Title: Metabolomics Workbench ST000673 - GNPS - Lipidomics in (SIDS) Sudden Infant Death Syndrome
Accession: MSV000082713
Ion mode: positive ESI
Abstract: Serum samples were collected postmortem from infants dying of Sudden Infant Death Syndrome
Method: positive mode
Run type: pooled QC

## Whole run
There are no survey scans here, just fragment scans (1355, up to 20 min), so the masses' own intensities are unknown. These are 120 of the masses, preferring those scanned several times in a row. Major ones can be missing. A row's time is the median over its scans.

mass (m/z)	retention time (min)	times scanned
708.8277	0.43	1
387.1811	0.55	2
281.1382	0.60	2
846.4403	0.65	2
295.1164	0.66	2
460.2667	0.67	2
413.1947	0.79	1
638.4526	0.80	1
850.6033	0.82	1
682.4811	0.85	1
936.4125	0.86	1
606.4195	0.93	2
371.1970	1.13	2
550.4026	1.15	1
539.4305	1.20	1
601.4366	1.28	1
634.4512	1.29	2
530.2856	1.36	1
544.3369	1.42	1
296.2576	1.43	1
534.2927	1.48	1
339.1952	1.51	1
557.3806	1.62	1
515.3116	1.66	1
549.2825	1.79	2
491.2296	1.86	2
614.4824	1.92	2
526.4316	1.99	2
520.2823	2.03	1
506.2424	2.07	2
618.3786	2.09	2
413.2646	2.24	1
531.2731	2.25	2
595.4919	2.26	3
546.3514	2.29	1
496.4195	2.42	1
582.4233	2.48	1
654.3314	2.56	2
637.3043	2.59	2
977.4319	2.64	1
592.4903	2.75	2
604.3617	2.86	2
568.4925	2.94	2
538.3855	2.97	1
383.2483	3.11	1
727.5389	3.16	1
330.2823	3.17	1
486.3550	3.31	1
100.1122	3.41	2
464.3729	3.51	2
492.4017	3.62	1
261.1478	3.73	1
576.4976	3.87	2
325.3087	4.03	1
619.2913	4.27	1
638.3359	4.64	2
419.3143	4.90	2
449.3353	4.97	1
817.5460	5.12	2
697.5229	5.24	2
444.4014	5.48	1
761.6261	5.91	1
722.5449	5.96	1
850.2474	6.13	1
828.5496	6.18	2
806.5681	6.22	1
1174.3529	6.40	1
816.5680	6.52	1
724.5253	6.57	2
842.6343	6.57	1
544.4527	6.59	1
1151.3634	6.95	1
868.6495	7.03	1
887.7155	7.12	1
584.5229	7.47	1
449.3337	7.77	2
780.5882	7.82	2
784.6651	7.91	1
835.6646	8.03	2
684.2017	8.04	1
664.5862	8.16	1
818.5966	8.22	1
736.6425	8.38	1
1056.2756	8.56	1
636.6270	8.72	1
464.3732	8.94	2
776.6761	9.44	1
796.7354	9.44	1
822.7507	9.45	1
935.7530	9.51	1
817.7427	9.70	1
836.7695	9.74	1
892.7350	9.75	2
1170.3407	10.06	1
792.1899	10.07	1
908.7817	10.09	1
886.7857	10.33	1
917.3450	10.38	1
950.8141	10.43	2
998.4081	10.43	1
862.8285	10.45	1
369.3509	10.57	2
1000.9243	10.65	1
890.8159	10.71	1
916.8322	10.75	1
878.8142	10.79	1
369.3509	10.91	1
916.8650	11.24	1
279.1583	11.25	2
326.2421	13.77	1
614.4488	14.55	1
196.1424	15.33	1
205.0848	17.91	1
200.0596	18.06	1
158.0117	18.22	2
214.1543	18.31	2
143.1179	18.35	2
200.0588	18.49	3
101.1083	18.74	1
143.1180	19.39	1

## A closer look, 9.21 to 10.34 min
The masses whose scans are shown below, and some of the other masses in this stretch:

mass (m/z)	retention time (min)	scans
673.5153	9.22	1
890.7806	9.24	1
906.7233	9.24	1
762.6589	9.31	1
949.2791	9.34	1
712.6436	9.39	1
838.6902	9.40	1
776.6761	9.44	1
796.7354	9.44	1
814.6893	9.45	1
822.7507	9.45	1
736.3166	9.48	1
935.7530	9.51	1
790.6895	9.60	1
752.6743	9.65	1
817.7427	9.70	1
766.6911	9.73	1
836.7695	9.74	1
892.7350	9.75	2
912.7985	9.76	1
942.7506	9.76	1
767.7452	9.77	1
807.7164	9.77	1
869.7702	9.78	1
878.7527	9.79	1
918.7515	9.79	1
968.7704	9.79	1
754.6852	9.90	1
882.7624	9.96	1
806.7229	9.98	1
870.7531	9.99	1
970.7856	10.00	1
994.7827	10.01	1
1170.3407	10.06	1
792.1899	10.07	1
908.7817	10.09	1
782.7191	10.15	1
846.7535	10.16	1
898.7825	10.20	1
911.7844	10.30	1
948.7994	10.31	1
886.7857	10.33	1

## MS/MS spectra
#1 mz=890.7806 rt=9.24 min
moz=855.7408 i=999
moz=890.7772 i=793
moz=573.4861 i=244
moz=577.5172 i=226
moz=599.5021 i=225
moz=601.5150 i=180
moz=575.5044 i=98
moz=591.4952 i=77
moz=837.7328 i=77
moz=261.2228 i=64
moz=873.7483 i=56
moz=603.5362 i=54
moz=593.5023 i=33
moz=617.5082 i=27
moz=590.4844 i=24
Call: Likely formula C55H100O7 ([M+NH4]+, ion C55H104NO7+). Confidence 0.99. Class: Glycerolipids.
Peak assignments:
- m/z 261.2228 C18H29O+
- m/z 573.4861 C37H65O4+
- m/z 575.5044 C37H67O4+
- m/z 577.5172 C37H69O4+
- m/z 591.4952 C37H67O5+
- m/z 601.5150 C39H69O4+
- m/z 603.5362 C39H71O4+
- m/z 837.7328 C55H97O5+ (2 H2O + NH3 lost)
- m/z 855.7408 C55H99O6+ (H2O + NH3 lost)
- m/z 873.7483 C55H101O7+ (NH3 lost)
- m/z 890.7772 C55H104NO7+ precursor

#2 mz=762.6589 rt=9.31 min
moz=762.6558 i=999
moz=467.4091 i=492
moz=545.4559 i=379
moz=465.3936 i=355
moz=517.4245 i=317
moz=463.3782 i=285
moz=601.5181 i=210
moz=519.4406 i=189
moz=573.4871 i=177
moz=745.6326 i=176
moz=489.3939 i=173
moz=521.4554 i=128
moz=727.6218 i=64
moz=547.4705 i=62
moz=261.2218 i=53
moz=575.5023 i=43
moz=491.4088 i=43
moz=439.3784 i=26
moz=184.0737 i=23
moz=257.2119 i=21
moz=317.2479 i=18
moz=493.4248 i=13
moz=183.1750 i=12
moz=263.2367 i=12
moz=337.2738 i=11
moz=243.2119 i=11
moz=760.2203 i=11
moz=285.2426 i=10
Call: Level 3: TG 44:3 | C47H84O6 | [M+NH4]+. Only the total of carbons and double bonds is known.
Peak assignments:
- m/z 257.2119 C15H29O3+
- m/z 261.2218 C18H29O+
- m/z 439.3784 C27H51O4+
- m/z 463.3782 C29H51O4+
- m/z 465.3936 C29H53O4+
- m/z 467.4091 C29H55O4+
- m/z 489.3939 C31H53O4+
- m/z 491.4088 C31H55O4+
- m/z 517.4245 C33H57O4+
- m/z 519.4406 C33H59O4+
- m/z 521.4554 C33H61O4+
- m/z 545.4559 C35H61O4+
- m/z 547.4705 C35H63O4+
- m/z 573.4871 C37H65O4+ (C10H23NO2 lost)
- m/z 575.5023 C37H67O4+ (C10H21NO2 lost)
- m/z 601.5181 C39H69O4+ (C8H19NO2 lost)
- m/z 727.6218 C47H83O5+ (H2O + NH3 lost)
- m/z 745.6326 C47H85O6+ (NH3 lost)
- m/z 762.6558 C47H88NO6+ precursor

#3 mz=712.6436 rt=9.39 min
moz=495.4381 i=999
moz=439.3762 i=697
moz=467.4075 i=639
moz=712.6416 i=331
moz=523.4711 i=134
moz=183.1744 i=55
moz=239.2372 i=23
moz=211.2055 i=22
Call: triacylglycerol; TG 40:0; C43H82O6; [M+NH4]+. Only the total of carbons and double bonds is known.
Peak assignments:
- m/z 183.1744 C12H23O+
- m/z 439.3762 C27H51O4+
- m/z 467.4075 C29H55O4+
- m/z 495.4381 C31H59O4+
- m/z 523.4711 C33H63O4+ (C10H23NO2 lost)
- m/z 712.6416 C43H86NO6+ precursor

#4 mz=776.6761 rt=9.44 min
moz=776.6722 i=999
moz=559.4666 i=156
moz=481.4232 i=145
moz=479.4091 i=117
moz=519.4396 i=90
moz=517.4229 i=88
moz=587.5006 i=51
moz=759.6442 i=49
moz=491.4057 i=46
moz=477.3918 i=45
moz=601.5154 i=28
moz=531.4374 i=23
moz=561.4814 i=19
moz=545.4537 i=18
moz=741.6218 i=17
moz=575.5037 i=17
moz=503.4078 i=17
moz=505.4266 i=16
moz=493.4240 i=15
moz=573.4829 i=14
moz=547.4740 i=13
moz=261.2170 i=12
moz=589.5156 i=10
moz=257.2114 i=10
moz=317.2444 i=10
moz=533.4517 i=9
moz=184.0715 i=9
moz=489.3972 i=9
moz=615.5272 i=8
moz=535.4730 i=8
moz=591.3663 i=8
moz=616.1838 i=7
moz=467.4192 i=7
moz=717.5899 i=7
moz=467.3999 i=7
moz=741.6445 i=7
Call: Level 3: TG 45:3 | C48H86O6 | [M+NH4]+.
Peak assignments:
- m/z 257.2114 C15H29O3+
- m/z 477.3918 C30H53O4+
- m/z 479.4091 C30H55O4+
- m/z 481.4232 C30H57O4+
- m/z 493.4240 C31H57O4+
- m/z 503.4078 C32H55O4+
- m/z 505.4266 C32H57O4+
- m/z 517.4229 C33H57O4+
- m/z 519.4396 C33H59O4+
- m/z 531.4374 C34H59O4+
- m/z 535.4730 C34H63O4+
- m/z 545.4537 C35H61O4+
- m/z 547.4740 C35H63O4+
- m/z 575.5037 C37H67O4+
- m/z 587.5006 C38H67O4+ (C10H23NO2 lost)
- m/z 589.5156 C38H69O4+ (C10H21NO2 lost)
- m/z 601.5154 C39H69O4+ (C9H21NO2 lost)
- m/z 776.6722 C48H90NO6+ precursor

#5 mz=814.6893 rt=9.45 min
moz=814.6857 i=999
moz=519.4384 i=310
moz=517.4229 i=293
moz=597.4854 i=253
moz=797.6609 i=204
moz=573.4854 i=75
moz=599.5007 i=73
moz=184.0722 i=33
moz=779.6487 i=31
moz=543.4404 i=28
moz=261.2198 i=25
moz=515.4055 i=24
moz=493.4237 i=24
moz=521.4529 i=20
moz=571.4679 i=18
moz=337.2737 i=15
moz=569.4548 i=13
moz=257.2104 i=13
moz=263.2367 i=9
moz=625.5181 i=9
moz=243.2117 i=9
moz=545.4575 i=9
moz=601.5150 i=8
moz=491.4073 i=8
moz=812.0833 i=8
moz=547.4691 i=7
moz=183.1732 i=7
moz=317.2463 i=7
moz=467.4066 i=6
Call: [M+NH4]+ of TG 48:5, C51H88O6 (rule-based lipid annotation). Sum composition; the individual chains are not resolved.
Peak assignments:
- m/z 257.2104 C15H29O3+
- m/z 261.2198 C18H29O+
- m/z 337.2737 C21H37O3+
- m/z 493.4237 C31H57O4+
- m/z 517.4229 C33H57O4+
- m/z 519.4384 C33H59O4+
- m/z 521.4529 C33H61O4+
- m/z 543.4404 C35H59O4+
- m/z 569.4548 C37H61O4+
- m/z 573.4854 C37H65O4+
- m/z 597.4854 C39H65O4+
- m/z 599.5007 C39H67O4+
- m/z 797.6609 C51H89O6+ (NH3 lost)
- m/z 814.6857 C51H92NO6+ precursor

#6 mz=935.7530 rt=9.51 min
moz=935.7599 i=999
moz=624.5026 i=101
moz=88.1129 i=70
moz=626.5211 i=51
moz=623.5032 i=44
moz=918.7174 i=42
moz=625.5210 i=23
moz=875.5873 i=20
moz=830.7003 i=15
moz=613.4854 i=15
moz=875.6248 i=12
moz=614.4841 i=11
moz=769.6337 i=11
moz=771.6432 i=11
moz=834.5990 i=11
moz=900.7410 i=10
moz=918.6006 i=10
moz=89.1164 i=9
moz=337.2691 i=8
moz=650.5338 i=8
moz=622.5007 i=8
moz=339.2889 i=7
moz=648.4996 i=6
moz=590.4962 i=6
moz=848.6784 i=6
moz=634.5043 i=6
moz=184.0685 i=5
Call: Ion formula probably C59H100NO7+. The selected precursor is its M+1 isotope peak. Confidence 0.72.

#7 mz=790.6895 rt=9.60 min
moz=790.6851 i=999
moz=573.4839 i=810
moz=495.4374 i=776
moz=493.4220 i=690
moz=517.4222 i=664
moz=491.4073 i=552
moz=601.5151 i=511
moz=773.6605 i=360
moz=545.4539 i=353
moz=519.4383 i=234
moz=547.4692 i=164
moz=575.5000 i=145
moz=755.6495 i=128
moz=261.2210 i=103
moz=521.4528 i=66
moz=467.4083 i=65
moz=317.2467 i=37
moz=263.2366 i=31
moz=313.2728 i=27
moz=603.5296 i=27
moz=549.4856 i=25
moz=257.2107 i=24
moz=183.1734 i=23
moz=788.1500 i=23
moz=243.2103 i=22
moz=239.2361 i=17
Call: Level 3: TG 46:3 | C49H88O6 | [M+NH4]+. Sum composition; the individual chains are not resolved.
Peak assignments:
- m/z 261.2210 C18H29O+
- m/z 317.2467 C21H33O2+
- m/z 467.4083 C29H55O4+
- m/z 491.4073 C31H55O4+
- m/z 493.4220 C31H57O4+
- m/z 495.4374 C31H59O4+
- m/z 517.4222 C33H57O4+
- m/z 519.4383 C33H59O4+
- m/z 545.4539 C35H61O4+
- m/z 547.4692 C35H63O4+
- m/z 573.4839 C37H65O4+
- m/z 575.5000 C37H67O4+
- m/z 601.5151 C39H69O4+ (C10H23NO2 lost)
- m/z 773.6605 C49H89O6+ (NH3 lost)
- m/z 790.6851 C49H92NO6+ precursor

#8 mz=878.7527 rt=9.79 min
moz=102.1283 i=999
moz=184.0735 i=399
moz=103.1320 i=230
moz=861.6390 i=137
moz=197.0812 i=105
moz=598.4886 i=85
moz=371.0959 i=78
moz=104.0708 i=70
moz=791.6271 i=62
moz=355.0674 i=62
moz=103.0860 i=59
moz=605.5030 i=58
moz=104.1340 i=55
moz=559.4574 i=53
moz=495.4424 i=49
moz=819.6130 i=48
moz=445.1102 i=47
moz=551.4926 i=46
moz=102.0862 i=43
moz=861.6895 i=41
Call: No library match. Formula: undetermined. Fragments with one fitting formula: 104.0708 C4H10NO2+, 103.0860 C4H11N2O+, 102.1283 C6H16N+.

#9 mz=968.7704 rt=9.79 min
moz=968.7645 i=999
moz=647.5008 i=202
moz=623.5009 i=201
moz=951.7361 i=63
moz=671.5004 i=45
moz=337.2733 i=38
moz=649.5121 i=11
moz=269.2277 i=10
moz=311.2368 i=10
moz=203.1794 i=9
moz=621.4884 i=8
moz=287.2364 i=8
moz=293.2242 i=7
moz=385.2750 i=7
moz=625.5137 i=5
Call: Ion formula C63H102NO6+; adduct and structure open. Confidence 1.00. Class: Glycerolipids.
Peak assignments:
- m/z 203.1794 C15H23+
- m/z 269.2277 C20H29+
- m/z 311.2368 C22H31O+
- m/z 337.2733 C21H37O3+
- m/z 621.4884 C41H65O4+
- m/z 623.5009 C41H67O4+
- m/z 647.5008 C43H67O4+
- m/z 671.5004 C45H67O4+
- m/z 968.7645 C63H102NO6+ precursor

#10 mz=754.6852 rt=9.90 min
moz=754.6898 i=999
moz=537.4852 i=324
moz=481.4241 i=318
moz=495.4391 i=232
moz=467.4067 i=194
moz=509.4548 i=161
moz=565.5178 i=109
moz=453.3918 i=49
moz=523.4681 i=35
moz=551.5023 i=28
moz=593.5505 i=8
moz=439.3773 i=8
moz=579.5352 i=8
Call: Ion formula probably C46H92NO6+.
Peak assignments:
- m/z 453.3918 C28H53O4+
- m/z 467.4067 C29H55O4+
- m/z 481.4241 C30H57O4+
- m/z 495.4391 C31H59O4+
- m/z 509.4548 C32H61O4+
- m/z 537.4852 C34H65O4+
- m/z 551.5023 C35H67O4+
- m/z 565.5178 C36H69O4+ (C10H23NO2 lost)
- m/z 754.6898 C46H92NO6+ precursor

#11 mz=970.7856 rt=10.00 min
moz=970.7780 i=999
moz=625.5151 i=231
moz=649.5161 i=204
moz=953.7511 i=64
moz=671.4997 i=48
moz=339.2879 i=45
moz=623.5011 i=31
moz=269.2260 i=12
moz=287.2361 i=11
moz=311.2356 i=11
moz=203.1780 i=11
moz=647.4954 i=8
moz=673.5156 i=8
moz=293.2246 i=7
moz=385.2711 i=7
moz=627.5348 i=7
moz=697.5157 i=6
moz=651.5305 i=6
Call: The ion is best explained as C63H104NO6+.
Peak assignments:
- m/z 269.2260 C20H29+
- m/z 287.2361 C20H31O+
- m/z 311.2356 C22H31O+
- m/z 339.2879 C21H39O3+
- m/z 623.5011 C41H67O4+
- m/z 625.5151 C41H69O4+
- m/z 649.5161 C43H69O4+
- m/z 671.4997 C45H67O4+
- m/z 970.7780 C63H104NO6+ precursor

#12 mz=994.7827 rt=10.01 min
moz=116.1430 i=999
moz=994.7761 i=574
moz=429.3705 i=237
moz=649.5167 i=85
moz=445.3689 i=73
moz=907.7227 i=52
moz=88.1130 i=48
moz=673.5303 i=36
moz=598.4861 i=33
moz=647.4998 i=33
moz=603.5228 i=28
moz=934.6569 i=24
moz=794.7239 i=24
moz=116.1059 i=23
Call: Ion formula probably C63H105NNaO6+. This ion alone may not settle the call. Confidence 0.73.
Peak assignments:
- m/z 88.1130 C5H14N+
- m/z 116.1430 C7H18N+
- m/z 445.3689 C29H49O3+
- m/z 907.7227 C61H95O5+
- m/z 994.7761 C63H105NNaO6+ precursor

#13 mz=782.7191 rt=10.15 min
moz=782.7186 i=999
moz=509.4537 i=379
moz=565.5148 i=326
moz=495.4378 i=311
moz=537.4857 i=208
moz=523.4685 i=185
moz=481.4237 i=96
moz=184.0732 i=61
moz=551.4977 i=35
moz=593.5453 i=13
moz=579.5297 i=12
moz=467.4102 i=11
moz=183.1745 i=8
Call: [M+NH4]+ of TG 45:0, C48H92O6 (rule-based lipid annotation).
Peak assignments:
- m/z 481.4237 C30H57O4+
- m/z 495.4378 C31H59O4+
- m/z 509.4537 C32H61O4+
- m/z 523.4685 C33H63O4+
- m/z 537.4857 C34H65O4+
- m/z 782.7186 C48H96NO6+ precursor

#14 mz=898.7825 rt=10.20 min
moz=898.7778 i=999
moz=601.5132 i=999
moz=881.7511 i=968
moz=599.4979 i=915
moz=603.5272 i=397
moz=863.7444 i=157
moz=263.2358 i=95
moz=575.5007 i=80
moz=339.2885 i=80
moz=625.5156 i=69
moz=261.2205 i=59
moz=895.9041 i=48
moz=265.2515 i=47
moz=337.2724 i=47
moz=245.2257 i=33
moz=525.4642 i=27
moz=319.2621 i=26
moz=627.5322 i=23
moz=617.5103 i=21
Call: The ion is best explained as C57H104NO6+.
Peak assignments:
- m/z 261.2205 C18H29O+
- m/z 263.2358 C18H31O+
- m/z 265.2515 C18H33O+
- m/z 337.2724 C21H37O3+
- m/z 339.2885 C21H39O3+
- m/z 575.5007 C37H67O4+
- m/z 625.5156 C41H69O4+
- m/z 863.7444 C57H99O5+ (H2O + NH3 lost)
- m/z 898.7778 C57H104NO6+ precursor

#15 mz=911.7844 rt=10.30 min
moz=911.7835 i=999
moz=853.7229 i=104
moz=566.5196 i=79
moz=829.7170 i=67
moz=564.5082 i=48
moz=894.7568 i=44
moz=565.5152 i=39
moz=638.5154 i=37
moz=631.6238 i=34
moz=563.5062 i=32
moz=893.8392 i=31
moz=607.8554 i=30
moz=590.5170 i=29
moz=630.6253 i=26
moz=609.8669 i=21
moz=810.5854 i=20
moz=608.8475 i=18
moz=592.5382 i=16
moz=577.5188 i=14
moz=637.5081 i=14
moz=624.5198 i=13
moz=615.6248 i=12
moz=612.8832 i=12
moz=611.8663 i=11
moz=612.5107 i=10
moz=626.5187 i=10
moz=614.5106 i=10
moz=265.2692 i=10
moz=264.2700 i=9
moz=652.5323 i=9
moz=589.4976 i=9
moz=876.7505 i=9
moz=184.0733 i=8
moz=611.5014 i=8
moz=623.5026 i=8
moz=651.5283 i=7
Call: Ion formula probably C58H104NO6+. Confidence 0.88. Class: Glycerolipids. The selected precursor is its M+1 isotope peak.

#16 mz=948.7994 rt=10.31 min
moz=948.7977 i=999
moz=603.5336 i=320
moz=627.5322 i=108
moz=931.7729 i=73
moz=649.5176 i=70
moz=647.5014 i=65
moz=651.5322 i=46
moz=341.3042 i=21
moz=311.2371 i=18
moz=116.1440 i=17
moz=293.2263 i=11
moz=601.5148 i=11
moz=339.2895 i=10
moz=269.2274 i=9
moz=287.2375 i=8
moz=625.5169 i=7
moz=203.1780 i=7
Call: Level 3: TG 58:8 | C61H102O6 | [M+NH4]+.
Peak assignments:
- m/z 116.1440 C7H18N+
- m/z 311.2371 C22H31O+
- m/z 341.3042 C21H41O3+
- m/z 603.5336 C39H71O4+
- m/z 627.5322 C41H71O4+
- m/z 647.5014 C43H67O4+
- m/z 649.5176 C43H69O4+
- m/z 651.5322 C43H71O4+
- m/z 931.7729 C61H103O6+ (NH3 lost)
- m/z 948.7977 C61H106NO6+ precursor

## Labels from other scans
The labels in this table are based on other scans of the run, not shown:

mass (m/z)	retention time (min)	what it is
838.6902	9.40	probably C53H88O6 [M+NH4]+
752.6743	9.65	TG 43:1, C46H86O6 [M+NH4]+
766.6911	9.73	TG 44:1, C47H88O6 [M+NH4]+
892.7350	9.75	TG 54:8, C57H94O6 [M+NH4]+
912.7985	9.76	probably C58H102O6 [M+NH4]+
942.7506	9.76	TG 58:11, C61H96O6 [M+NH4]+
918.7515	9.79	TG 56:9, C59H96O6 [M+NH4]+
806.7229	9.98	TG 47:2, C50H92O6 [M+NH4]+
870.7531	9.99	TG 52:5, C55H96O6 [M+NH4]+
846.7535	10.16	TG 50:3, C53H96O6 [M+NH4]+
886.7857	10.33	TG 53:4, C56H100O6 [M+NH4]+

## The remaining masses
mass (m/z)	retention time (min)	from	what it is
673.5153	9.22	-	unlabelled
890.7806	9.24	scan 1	probably C55H100O7 [M+NH4]+
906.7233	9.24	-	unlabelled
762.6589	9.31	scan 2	TG 44:3, C47H84O6 [M+NH4]+
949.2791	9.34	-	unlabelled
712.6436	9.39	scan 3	TG 40:0, C43H82O6 [M+NH4]+
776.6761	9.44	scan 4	TG 45:3, C48H86O6 [M+NH4]+
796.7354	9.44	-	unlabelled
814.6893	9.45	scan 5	TG 48:5, C51H88O6 [M+NH4]+
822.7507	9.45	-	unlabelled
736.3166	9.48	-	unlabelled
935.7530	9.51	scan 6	perhaps an isotope peak of C59H100NO7+
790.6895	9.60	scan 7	TG 46:3, C49H88O6 [M+NH4]+
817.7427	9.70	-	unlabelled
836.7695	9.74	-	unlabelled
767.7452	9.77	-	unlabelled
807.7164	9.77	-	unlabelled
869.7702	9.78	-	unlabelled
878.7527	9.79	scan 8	unlabelled
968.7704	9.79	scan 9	C63H102NO6+
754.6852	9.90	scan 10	tentatively C46H92NO6+
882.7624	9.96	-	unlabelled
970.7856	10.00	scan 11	C63H104NO6+
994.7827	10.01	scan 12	tentatively C63H105NNaO6+
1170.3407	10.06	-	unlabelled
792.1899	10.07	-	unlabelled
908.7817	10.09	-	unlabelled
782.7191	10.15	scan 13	TG 45:0, C48H92O6 [M+NH4]+
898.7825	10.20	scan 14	C57H104NO6+
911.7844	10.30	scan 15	perhaps an isotope peak of C58H104NO6+
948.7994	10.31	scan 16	TG 58:8, C61H102O6 [M+NH4]+